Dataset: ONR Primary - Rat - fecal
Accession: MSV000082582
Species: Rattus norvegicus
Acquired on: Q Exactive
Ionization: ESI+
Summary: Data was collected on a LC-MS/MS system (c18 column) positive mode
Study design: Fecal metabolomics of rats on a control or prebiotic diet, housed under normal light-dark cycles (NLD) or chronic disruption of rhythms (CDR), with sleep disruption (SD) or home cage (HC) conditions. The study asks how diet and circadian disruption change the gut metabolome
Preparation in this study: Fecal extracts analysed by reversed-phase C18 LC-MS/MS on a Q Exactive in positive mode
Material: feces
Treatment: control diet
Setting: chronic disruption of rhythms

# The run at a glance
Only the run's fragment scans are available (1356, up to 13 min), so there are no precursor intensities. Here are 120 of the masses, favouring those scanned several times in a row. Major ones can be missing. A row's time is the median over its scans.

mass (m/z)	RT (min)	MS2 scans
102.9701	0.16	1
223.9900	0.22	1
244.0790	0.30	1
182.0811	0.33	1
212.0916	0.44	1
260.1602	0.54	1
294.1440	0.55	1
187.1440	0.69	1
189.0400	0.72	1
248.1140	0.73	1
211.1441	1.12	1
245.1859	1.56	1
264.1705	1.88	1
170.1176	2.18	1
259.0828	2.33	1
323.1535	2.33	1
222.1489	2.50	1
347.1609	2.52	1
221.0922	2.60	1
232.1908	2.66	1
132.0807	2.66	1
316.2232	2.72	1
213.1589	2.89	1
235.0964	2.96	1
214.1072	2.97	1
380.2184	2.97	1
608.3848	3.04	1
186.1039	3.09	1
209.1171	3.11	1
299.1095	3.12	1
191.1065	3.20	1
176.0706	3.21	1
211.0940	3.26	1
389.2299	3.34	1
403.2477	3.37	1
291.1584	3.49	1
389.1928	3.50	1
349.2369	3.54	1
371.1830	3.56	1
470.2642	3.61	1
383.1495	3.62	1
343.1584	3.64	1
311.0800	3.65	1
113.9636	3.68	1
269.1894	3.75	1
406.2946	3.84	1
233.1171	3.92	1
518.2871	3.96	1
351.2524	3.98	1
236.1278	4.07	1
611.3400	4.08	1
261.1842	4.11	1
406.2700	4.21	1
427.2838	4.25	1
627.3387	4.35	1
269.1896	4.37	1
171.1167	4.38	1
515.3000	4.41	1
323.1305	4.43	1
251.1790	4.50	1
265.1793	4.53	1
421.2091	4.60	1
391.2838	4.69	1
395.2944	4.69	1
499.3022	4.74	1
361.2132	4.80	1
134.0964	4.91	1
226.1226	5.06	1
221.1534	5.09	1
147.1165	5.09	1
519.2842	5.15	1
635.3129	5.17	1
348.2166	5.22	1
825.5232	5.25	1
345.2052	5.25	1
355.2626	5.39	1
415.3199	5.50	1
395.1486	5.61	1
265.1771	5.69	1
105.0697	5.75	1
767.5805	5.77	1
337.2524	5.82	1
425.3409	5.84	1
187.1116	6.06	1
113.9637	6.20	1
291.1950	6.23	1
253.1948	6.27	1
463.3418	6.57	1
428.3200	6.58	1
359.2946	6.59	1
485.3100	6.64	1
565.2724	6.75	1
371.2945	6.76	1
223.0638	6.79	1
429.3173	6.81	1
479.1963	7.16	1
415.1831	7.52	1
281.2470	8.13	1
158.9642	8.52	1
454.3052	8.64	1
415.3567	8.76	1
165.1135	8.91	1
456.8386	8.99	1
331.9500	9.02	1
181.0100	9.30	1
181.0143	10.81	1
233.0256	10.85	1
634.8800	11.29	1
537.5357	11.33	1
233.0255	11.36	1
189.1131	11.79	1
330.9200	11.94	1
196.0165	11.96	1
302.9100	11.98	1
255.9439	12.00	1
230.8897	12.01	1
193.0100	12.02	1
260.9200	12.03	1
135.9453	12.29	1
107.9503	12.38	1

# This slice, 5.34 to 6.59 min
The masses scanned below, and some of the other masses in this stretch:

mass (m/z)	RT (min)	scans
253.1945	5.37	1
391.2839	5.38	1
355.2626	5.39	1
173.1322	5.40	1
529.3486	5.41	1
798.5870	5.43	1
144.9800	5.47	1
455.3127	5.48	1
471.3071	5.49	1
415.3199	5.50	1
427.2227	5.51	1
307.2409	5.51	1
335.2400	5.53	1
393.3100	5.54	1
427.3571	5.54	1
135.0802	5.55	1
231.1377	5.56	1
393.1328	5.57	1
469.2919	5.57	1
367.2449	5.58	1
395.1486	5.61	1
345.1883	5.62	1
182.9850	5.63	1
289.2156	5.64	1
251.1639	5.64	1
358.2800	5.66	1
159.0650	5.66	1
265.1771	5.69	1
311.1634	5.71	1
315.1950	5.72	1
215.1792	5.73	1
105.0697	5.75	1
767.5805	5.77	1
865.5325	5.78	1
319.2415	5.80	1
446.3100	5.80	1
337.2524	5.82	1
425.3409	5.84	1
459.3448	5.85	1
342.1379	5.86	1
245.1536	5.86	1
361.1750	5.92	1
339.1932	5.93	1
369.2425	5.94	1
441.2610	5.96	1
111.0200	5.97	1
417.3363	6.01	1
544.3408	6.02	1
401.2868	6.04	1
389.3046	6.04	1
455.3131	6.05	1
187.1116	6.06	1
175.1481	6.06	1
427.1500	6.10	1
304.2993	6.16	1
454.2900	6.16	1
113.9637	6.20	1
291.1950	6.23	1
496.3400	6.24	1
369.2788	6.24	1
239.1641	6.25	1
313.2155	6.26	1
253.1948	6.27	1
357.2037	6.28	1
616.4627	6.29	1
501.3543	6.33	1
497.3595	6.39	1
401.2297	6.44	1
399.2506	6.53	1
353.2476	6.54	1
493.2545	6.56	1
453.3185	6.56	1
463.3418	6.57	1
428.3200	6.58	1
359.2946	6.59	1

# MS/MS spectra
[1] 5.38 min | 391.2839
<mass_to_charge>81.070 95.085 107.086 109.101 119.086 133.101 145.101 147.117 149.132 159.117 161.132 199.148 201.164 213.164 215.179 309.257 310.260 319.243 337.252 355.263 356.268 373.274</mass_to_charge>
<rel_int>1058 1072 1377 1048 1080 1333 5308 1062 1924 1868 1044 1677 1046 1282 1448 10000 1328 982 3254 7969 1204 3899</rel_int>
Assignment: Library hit: 12-Ketolithocholic acid; C24H38O4; [M+H]+; CC(CCC(=O)O)C1CCC2C3CCC4CC(O)CCC4(C)C3CC(=O)C12C.
Fragment ions:
- 373.274 = C24H37O3+ (H2O lost)
- 355.263 = C24H35O2+ (2 H2O lost)
- 337.252 = C24H33O+ (3 H2O lost)
- 319.243 = C24H31+
- 309.257 = C23H33+
- 215.179 = C16H23+ (C8H16O4 lost)
- 213.164 = C16H21+ (C8H18O4 lost)
- 201.164 = C15H21+ (C9H18O4 lost)
- 199.148 = C15H19+ (C9H20O4 lost)
- 161.132 = C12H17+
- 159.117 = C12H15+
- 149.132 = C11H17+
- 147.117 = C11H15+
- 145.101 = C11H13+
- 133.101 = C10H13+
- 119.086 = C9H11+
- 109.101 = C8H13+
- 107.086 = C8H11+
- 95.085 = C7H11+
- 81.070 = C6H9+

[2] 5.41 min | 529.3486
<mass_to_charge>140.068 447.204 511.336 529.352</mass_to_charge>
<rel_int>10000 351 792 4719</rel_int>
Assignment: Best ion formula, uncertain: C30H50NaO6+. This scan alone may not settle the call. Much of the strong signal is not assigned to this ion.

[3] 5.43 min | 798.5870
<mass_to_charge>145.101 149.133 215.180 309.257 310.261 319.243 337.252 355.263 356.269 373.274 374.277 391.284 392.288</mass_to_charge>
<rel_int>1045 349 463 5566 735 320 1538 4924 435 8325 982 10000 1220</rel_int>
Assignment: Appears at about the same time as scan 1, and the two masses fit one molecule, C24H38O4, as [M+H]+ there and [2M+NH4]+ here. [2M+NH4]+ of C24H38O4; probably 12-Ketolithocholic acid, CC(CCC(=O)O)C1CCC2C3CCC4CC(O)CCC4(C)C3CC(=O)C12C or a near isomer. Class: Steroids and steroid derivatives. This ion alone may not settle the call.
Fragment ions:
- 391.284 = C24H39O4+
- 373.274 = C24H37O3+
- 355.263 = C24H35O2+
- 337.252 = C24H33O+
- 309.257 = C23H33+
- 215.180 = C16H23+
- 145.101 = C11H13+

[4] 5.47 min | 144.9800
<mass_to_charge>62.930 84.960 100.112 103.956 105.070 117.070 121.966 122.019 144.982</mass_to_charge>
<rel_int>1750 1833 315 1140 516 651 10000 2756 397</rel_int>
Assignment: Likely inorganic or metal-containing ion.

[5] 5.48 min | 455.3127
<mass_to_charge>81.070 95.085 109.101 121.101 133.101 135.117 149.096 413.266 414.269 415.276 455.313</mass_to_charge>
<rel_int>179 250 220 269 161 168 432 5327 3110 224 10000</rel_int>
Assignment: Best ion formula, uncertain: C27H44NaO4+. This scan alone may not settle the call.
Ranked candidates for C27H44O4 [M+Na]+:
- Calcitetrol, C=C1C(=CC=C2CCCC3(C)C2CCC3C(C)CCC(O)C(C)(C)O)CC(O)CC1O (21%)
- other (79%)
Fragment ions:
- 455.313 = C27H44NaO4+ precursor
- 413.266 = C24H38NaO4+ (C3H6 lost)
- 149.096 = C10H13O+
- 121.101 = C9H13+
- 109.101 = C8H13+
- 95.085 = C7H11+

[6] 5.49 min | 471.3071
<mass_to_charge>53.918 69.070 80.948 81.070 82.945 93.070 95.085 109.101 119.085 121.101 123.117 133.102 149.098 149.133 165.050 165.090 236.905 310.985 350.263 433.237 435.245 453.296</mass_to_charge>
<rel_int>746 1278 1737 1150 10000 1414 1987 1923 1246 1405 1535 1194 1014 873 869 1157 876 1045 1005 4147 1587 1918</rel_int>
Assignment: Best ion formula, uncertain: C27H44NaO5+. This scan alone may not settle the call.

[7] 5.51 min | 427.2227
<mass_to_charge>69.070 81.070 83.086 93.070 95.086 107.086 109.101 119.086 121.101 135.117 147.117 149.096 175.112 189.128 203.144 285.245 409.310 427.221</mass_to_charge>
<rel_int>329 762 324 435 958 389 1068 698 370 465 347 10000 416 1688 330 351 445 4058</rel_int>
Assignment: By mass alone: 149.096 C10H13O+, 119.086 C9H11+, 109.101 C8H13+, 95.086 C7H11+, 81.070 C6H9+. Formula: undetermined. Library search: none.

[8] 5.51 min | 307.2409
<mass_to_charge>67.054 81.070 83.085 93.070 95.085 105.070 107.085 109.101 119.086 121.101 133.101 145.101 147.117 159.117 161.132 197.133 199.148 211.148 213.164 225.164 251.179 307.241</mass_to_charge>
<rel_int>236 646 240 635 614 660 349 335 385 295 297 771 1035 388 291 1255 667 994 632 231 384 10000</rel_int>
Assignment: Best ion formula, uncertain: C23H31+. May be an in-source fragment.
Fragment ions:
- 307.241 = C23H31+ precursor
- 251.179 = C19H23+ (C4H8 lost)
- 225.164 = C17H21+ (C6H10 lost)
- 213.164 = C16H21+ (C7H10 lost)
- 211.148 = C16H19+ (C7H12 lost)
- 199.148 = C15H19+ (C8H12 lost)
- 197.133 = C15H17+ (C8H14 lost)
- 161.132 = C12H17+ (C11H14 lost)
- 159.117 = C12H15+ (C11H16 lost)
- 147.117 = C11H15+ (C12H16 lost)
- 145.101 = C11H13+ (C12H18 lost)
- 133.101 = C10H13+ (C13H18 lost)
- 121.101 = C9H13+ (C14H18 lost)
- 119.086 = C9H11+ (C14H20 lost)
- 109.101 = C8H13+ (C15H18 lost)
- 107.085 = C8H11+
- 105.070 = C8H9+
- 95.085 = C7H11+
- 93.070 = C7H9+
- 83.085 = C6H11+
- 81.070 = C6H9+
- 67.054 = C5H7+

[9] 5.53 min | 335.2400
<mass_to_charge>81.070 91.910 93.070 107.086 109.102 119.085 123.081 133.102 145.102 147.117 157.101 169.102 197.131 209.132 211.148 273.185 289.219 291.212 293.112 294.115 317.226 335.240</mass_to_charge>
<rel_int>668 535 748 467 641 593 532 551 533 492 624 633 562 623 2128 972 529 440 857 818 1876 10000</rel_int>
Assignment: By mass alone: 147.117 C11H15+, 145.102 C11H13+, 133.102 C10H13+, 123.081 C8H11O+, 119.085 C9H11+, 109.102 C8H13+, 107.086 C8H11+, 93.070 C7H9+, 81.070 C6H9+. Formula: undetermined. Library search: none.

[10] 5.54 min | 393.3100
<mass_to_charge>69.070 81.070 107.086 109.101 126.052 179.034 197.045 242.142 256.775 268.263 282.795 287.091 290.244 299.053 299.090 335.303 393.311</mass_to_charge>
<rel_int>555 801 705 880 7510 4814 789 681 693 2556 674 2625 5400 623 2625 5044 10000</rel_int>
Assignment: [M+Na]+ of C21H42N2O3; a weak lead is Myristamidopropyl betaine, CCCCCCCCCCCCCC(=O)NCCC[N+](C)(C)CC(=O)[O-] or something close to it.
Fragment ions:
- 393.311 = C21H42N2NaO3+ precursor
- 335.303 = C19H40N2NaO+ (C2H2O2 lost)
- 290.244 = C17H33NNaO+ (C4H9NO2 lost)
- 268.263 = C17H34NO+ (C4H8NNaO2 lost)
- 126.052 = C4H9NNaO2+
- 109.101 = C8H13+
- 107.086 = C8H11+
- 81.070 = C6H9+
- 69.070 = C5H9+

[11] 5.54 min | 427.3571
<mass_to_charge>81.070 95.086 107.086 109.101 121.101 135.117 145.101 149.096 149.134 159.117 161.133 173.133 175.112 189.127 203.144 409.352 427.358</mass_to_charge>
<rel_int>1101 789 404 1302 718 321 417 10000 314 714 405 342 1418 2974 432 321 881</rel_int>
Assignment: Likely formula C29H46O2 ([M+H]+, ion C29H47O2+). Class: Prenol lipids.
Ranked candidates for C29H46O2 [M+H]+:
- CC(C)=CCCC(C)=CCCC(C)CCCC1(C)CCc2c(C)c(O)c(C)c(C)c2O1 (14%)
- CC(=CCCC1(C)CCc2c(C)cc(C)c(C)c2O1)CCC=C(C)CCCC(C)CO (in silico) (9%)
- other (77%)
Fragment ions:
- 427.358 = C29H47O2+ precursor
- 203.144 = C14H19O+
- 189.127 = C13H17O+
- 175.112 = C12H15O+
- 161.133 = C12H17+
- 159.117 = C12H15+
- 149.096 = C10H13O+
- 145.101 = C11H13+
- 121.101 = C9H13+
- 109.101 = C8H13+
- 107.086 = C8H11+
- 95.086 = C7H11+
- 81.070 = C6H9+

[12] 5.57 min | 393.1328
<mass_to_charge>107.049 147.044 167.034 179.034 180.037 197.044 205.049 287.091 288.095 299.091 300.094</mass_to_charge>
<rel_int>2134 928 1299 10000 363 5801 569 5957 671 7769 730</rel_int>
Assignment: Likely formula C23H20O6 ([M+H]+, ion C23H21O6+).
Ranked candidates for C23H20O6 [M+H]+:
- COc1cc(O)c(Cc2ccccc2O)c(O)c1C(=O)C=Cc1ccc(O)cc1 (17%)
- methylphelligrin A, COc1cc2c(c(O)c1Cc1ccccc1O)C(=O)CC(c1ccc(O)cc1)O2 (14%)
- Methylphelligrin B, COc1cc(O)c2c(c1Cc1ccccc1O)OC(c1ccc(O)cc1)CC2=O (11%)
- COc1cc(O)c(Cc2ccccc2O)c2c1C(=O)CC(c1ccc(O)cc1)O2 (in silico) (10%)
- other (48%)
Fragment ions:
- 299.091 = C17H15O5+ (C6H6O lost)
- 287.091 = C16H15O5+ (C7H6O lost)
- 205.049 = C11H9O4+ (C12H12O2 lost)
- 197.044 = C9H9O5+ (C14H12O lost)
- 179.034 = C9H7O4+
- 167.034 = C8H7O4+
- 147.044 = C9H7O2+
- 107.049 = C7H7O+

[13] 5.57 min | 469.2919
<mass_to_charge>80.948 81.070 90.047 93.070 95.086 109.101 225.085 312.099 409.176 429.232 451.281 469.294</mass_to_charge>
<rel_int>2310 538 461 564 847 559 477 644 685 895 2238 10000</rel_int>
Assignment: Best ion formula, uncertain: C27H42NaO5+. This ion alone may not settle the call.
Fragment ions:
- 469.294 = C27H42NaO5+ precursor
- 451.281 = C27H40NaO4+ (H2O lost)
- 109.101 = C8H13+
- 95.086 = C7H11+
- 93.070 = C7H9+
- 90.047 = C7H6+•
- 81.070 = C6H9+

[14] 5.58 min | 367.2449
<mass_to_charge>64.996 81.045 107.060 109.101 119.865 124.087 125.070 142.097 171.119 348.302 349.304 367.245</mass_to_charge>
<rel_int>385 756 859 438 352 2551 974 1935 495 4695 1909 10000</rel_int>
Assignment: Ion formula C19H36NaO5+; adduct and structure open. This scan alone may not settle the call.

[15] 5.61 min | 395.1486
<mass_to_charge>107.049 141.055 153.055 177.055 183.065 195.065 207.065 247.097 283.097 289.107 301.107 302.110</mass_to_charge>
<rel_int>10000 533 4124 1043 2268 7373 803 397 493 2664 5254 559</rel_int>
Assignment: Tentatively COc1cc(O)c(Cc2ccccc2O)c(O)c1C(=O)CCc1ccc(O)cc1 (C23H22O6, [M+H]+). Class: Diarylheptanoids.
Ranked candidates for C23H22O6 [M+H]+:
- COc1cc(O)c(Cc2ccccc2O)c(O)c1C(=O)CCc1ccc(O)cc1 (59%)
- other (41%)
Fragment ions:
- 301.107 = C17H17O5+ (C6H6O lost)
- 289.107 = C16H17O5+ (C7H6O lost)
- 283.097 = C17H15O4+ (C6H8O2 lost)
- 207.065 = C11H11O4+ (C12H12O2 lost)
- 195.065 = C10H11O4+
- 183.065 = C9H11O4+
- 177.055 = C10H9O3+
- 153.055 = C8H9O3+
- 141.055 = C7H9O3+
- 107.049 = C7H7O+

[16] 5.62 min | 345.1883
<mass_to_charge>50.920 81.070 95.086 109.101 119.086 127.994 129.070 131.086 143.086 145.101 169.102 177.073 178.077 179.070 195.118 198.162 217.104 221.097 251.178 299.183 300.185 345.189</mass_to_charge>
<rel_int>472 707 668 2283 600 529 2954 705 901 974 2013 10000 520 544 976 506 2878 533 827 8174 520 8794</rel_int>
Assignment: Likely formula C21H28O2S ([M+H]+, ion C21H29O2S+).
Fragment ions:
- 345.189 = C21H29O2S+ precursor
- 299.183 = C20H27S+ (CH2O2 lost)
- 217.104 = C14H17S+ (C7H12O2 lost)
- 195.118 = C15H15+ (C6H14O2S lost)
- 177.073 = C11H13S+ (C10H16O2 lost)
- 169.102 = C13H13+ (C8H16O2S lost)
- 145.101 = C11H13+
- 143.086 = C11H11+
- 131.086 = C10H11+
- 129.070 = C10H9+
- 119.086 = C9H11+
- 109.101 = C8H13+
- 95.086 = C7H11+
- 81.070 = C6H9+

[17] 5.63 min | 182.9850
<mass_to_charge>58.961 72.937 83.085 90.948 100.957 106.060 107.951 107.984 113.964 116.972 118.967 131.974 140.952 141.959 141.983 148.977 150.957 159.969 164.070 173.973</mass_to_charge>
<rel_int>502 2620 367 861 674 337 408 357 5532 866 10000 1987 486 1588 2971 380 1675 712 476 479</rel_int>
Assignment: Likely inorganic or metal-containing ion.

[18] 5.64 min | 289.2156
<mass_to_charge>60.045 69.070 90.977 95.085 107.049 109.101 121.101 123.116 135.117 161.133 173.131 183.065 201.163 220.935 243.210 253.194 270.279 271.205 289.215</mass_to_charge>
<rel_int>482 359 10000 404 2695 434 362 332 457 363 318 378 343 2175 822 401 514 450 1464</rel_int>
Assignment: Best ion formula, uncertain: C19H29O2+. This scan alone may not settle the call. Much of the strong signal is not assigned to this ion.

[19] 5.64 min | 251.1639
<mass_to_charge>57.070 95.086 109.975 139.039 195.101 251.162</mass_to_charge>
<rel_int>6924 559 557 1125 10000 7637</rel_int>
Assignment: Precursor loses C4H8 to 195.101. Ranked ion formulas (unconfirmed): C15H23O3+, score 0.84. If right, neutral C15H22O3, [M+H]+. If C15H23O3+: fragments: 195.101 C11H15O3+, 139.039 C7H7O3+, 95.086 C7H11+, 57.070 C4H9+. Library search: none.

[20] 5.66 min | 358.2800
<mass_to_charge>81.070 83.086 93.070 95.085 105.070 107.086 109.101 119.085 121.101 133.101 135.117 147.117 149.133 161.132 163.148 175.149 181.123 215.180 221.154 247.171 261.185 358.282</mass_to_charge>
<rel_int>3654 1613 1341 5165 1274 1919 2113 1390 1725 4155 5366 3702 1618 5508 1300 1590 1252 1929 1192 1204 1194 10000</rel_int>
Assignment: By mass alone: 149.133 C11H17+, 147.117 C11H15+, 135.117 C10H15+, 133.101 C10H13+, 121.101 C9H13+, 119.085 C9H11+, 109.101 C8H13+, 107.086 C8H11+, 105.070 C8H9+, 95.085 C7H11+, 93.070 C7H9+, 83.086 C6H11+, 81.070 C6H9+. Formula: undetermined. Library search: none.

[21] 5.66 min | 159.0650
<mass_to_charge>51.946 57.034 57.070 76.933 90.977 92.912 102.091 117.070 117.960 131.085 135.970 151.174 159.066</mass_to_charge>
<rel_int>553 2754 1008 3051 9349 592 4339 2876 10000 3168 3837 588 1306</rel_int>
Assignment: Likely inorganic or metal-containing ion. This scan alone may not settle the call.

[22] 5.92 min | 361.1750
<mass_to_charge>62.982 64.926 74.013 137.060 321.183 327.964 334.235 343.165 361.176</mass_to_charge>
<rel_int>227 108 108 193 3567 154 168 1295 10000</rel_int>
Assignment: Level 4: C19H24N2O5 | [M+H]+.
Fragment ions:
- 361.176 = C19H25N2O5+ precursor
- 343.165 = C19H23N2O4+ (H2O lost)
- 137.060 = C8H9O2+

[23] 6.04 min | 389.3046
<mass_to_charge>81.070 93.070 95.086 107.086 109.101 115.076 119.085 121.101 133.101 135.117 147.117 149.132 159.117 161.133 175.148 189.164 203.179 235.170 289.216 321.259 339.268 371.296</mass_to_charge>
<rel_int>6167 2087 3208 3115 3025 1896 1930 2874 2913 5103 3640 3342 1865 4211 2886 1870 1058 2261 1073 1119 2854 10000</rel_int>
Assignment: Ion formula C25H41O3+; adduct and structure open.
Ranked candidates for C25H42O4 [M+H-H2O]+:
- Methyl Deoxycholate, COC(=O)CCC(C)C1CCC2C3CCC4CC(O)CCC4(C)C3CC(O)C12C (23%)
- COC1CCC2(C)C(CCC3C2CC(O)C2(C)C(C(C)CCC(=O)O)CCC32)C1 (3%)
- other (74%)
Fragment ions:
- 371.296 = C25H39O2+ (H2O lost)
- 339.268 = C24H35O+
- 321.259 = C24H33+
- 289.216 = C19H29O2+ (C6H12O lost)
- 235.170 = C15H23O2+ (C10H18O lost)
- 203.179 = C15H23+ (C10H18O3 lost)
- 189.164 = C14H21+
- 175.148 = C13H19+
- 161.133 = C12H17+
- 159.117 = C12H15+
- 149.132 = C11H17+
- 147.117 = C11H15+
- 135.117 = C10H15+
- 133.101 = C10H13+
- 121.101 = C9H13+
- 119.085 = C9H11+
- 115.076 = C6H11O2+
- 109.101 = C8H13+
- 107.086 = C8H11+
- 95.086 = C7H11+
- 93.070 = C7H9+
- 81.070 = C6H9+

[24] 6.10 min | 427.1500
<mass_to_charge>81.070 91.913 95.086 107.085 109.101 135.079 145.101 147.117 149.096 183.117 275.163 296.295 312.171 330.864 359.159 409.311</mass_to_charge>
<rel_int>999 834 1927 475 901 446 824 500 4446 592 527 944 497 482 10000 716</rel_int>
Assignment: By mass alone: 149.096 C10H13O+, 145.101 C11H13+, 109.101 C8H13+, 95.086 C7H11+, 81.070 C6H9+. Formula: undetermined. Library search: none.

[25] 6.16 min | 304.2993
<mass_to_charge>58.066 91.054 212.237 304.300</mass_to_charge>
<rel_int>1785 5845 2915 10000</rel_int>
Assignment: Ion formula C21H38N+; adduct and structure open. Class: Benzene and substituted derivatives.
Fragment ions:
- 304.300 = C21H38N+ precursor
- 212.237 = C14H30N+ (C7H8 lost)
- 91.054 = C7H7+
- 58.066 = C3H8N+

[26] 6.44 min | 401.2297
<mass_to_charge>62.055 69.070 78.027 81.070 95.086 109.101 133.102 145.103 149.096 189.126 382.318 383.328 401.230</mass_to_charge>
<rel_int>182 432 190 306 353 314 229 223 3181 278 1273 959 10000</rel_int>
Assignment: Likely formula C22H34O5 ([M+Na]+, ion C22H34NaO5+).
Ranked candidates for C22H34O5 [M+Na]+:
- 1,9-dideoxyforskolin, C=CC1(C)CC(=O)C2C3(C)CCCC(C)(C)C3C(O)C(OC(C)=O)C2(C)O1 (11%)
- other (89%)
Fragment ions:
- 401.230 = C22H34NaO5+ precursor
- 189.126 = C11H18NaO+
- 149.096 = C10H13O+
- 133.102 = C10H13+
- 109.101 = C8H13+
- 95.086 = C7H11+
- 81.070 = C6H9+
- 69.070 = C5H9+

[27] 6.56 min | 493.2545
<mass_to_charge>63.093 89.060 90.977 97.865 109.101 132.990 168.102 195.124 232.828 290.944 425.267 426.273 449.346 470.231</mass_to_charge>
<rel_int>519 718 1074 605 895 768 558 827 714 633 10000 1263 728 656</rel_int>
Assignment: By mass alone: 109.101 C8H13+, 89.060 C4H9O2+. Formula: undetermined. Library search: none.

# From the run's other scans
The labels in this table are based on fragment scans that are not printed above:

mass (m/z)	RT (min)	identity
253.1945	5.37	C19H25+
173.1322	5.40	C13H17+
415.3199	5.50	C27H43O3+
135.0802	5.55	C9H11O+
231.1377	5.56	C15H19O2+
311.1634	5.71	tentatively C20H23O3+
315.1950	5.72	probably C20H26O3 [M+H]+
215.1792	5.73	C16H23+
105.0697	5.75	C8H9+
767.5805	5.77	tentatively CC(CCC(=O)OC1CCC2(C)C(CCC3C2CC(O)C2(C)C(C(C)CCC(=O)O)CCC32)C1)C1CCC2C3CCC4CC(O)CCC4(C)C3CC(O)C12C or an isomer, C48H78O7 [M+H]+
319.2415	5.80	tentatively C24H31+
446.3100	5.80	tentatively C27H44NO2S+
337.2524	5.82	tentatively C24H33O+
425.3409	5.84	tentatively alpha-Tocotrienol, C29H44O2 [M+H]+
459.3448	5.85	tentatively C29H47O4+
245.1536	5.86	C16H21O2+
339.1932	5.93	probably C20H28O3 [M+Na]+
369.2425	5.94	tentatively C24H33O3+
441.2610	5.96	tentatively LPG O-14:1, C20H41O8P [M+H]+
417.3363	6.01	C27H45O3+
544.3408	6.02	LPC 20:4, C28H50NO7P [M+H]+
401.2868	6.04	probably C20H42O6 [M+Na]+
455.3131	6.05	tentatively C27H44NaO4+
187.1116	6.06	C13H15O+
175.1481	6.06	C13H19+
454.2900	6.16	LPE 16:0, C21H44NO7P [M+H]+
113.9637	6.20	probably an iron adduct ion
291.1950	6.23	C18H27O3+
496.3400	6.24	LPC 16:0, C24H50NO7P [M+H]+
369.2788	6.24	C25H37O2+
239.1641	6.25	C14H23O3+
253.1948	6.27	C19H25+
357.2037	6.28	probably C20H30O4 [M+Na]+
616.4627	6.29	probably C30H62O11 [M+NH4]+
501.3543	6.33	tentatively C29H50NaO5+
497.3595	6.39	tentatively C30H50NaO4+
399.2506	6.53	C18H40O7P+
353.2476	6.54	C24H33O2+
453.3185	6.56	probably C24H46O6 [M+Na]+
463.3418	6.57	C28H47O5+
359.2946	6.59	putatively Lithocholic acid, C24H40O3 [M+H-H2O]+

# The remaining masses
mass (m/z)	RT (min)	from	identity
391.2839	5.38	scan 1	putatively 12-Ketolithocholic acid, C24H38O4 [M+H]+
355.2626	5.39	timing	probably [M+H-2H2O]+ of the molecule that gives 391.2839 (putatively 12-Ketolithocholic acid)
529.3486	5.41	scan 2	tentatively C30H50NaO6+ (the spectrum may be mixed)
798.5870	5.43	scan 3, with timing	probably [2M+NH4]+ of the molecule that gives 391.2839 (putatively 12-Ketolithocholic acid)
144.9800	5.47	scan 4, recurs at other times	probably an inorganic or metal-containing ion (perhaps background, or a peak's tail)
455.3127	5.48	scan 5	tentatively C27H44NaO4+
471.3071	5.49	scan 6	tentatively C27H44NaO5+
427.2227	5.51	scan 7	unknown
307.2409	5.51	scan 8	tentatively C23H31+
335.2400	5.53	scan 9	unknown
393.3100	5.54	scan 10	tentatively Myristamidopropyl betaine or an isomer, C21H42N2O3 [M+Na]+, usually a lab contaminant
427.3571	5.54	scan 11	probably C29H46O2 [M+H]+
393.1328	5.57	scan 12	probably C23H20O6 [M+H]+
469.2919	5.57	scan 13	tentatively C27H42NaO5+
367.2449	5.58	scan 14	probably C19H36NaO5+
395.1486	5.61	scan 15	tentatively COc1cc(O)c(Cc2ccccc2O)c(O)c1C(=O)CCc1ccc(O)cc1, C23H22O6 [M+H]+
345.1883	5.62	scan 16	probably C21H28O2S [M+H]+
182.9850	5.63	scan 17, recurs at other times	probably an inorganic or metal-containing ion (perhaps background, or a peak's tail)
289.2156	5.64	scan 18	tentatively C19H29O2+ (the spectrum may be mixed)
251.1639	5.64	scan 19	unknown
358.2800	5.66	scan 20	unknown
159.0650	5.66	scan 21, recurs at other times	probably an inorganic or metal-containing ion (perhaps background, or a peak's tail)
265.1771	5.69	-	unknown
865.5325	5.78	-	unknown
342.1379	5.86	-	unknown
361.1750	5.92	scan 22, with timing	probably C19H24N2O5 [M+H]+, though it may just be [M+2Na-H]+ of the molecule that gives 339.1932 (C20H28O3)
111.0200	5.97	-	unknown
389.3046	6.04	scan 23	C25H41O3+
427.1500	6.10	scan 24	unknown
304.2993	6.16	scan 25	C21H38N+
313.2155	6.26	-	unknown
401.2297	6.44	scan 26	probably C22H34O5 [M+Na]+
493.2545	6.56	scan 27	unknown
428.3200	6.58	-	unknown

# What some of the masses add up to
- At 5.38 min, 3 masses probably come from one molecule, putatively 12-Ketolithocholic acid (C24H38O4): 391.2839 [M+H]+, 355.2626 [M+H-2H2O]+ and 798.5870 [2M+NH4]+.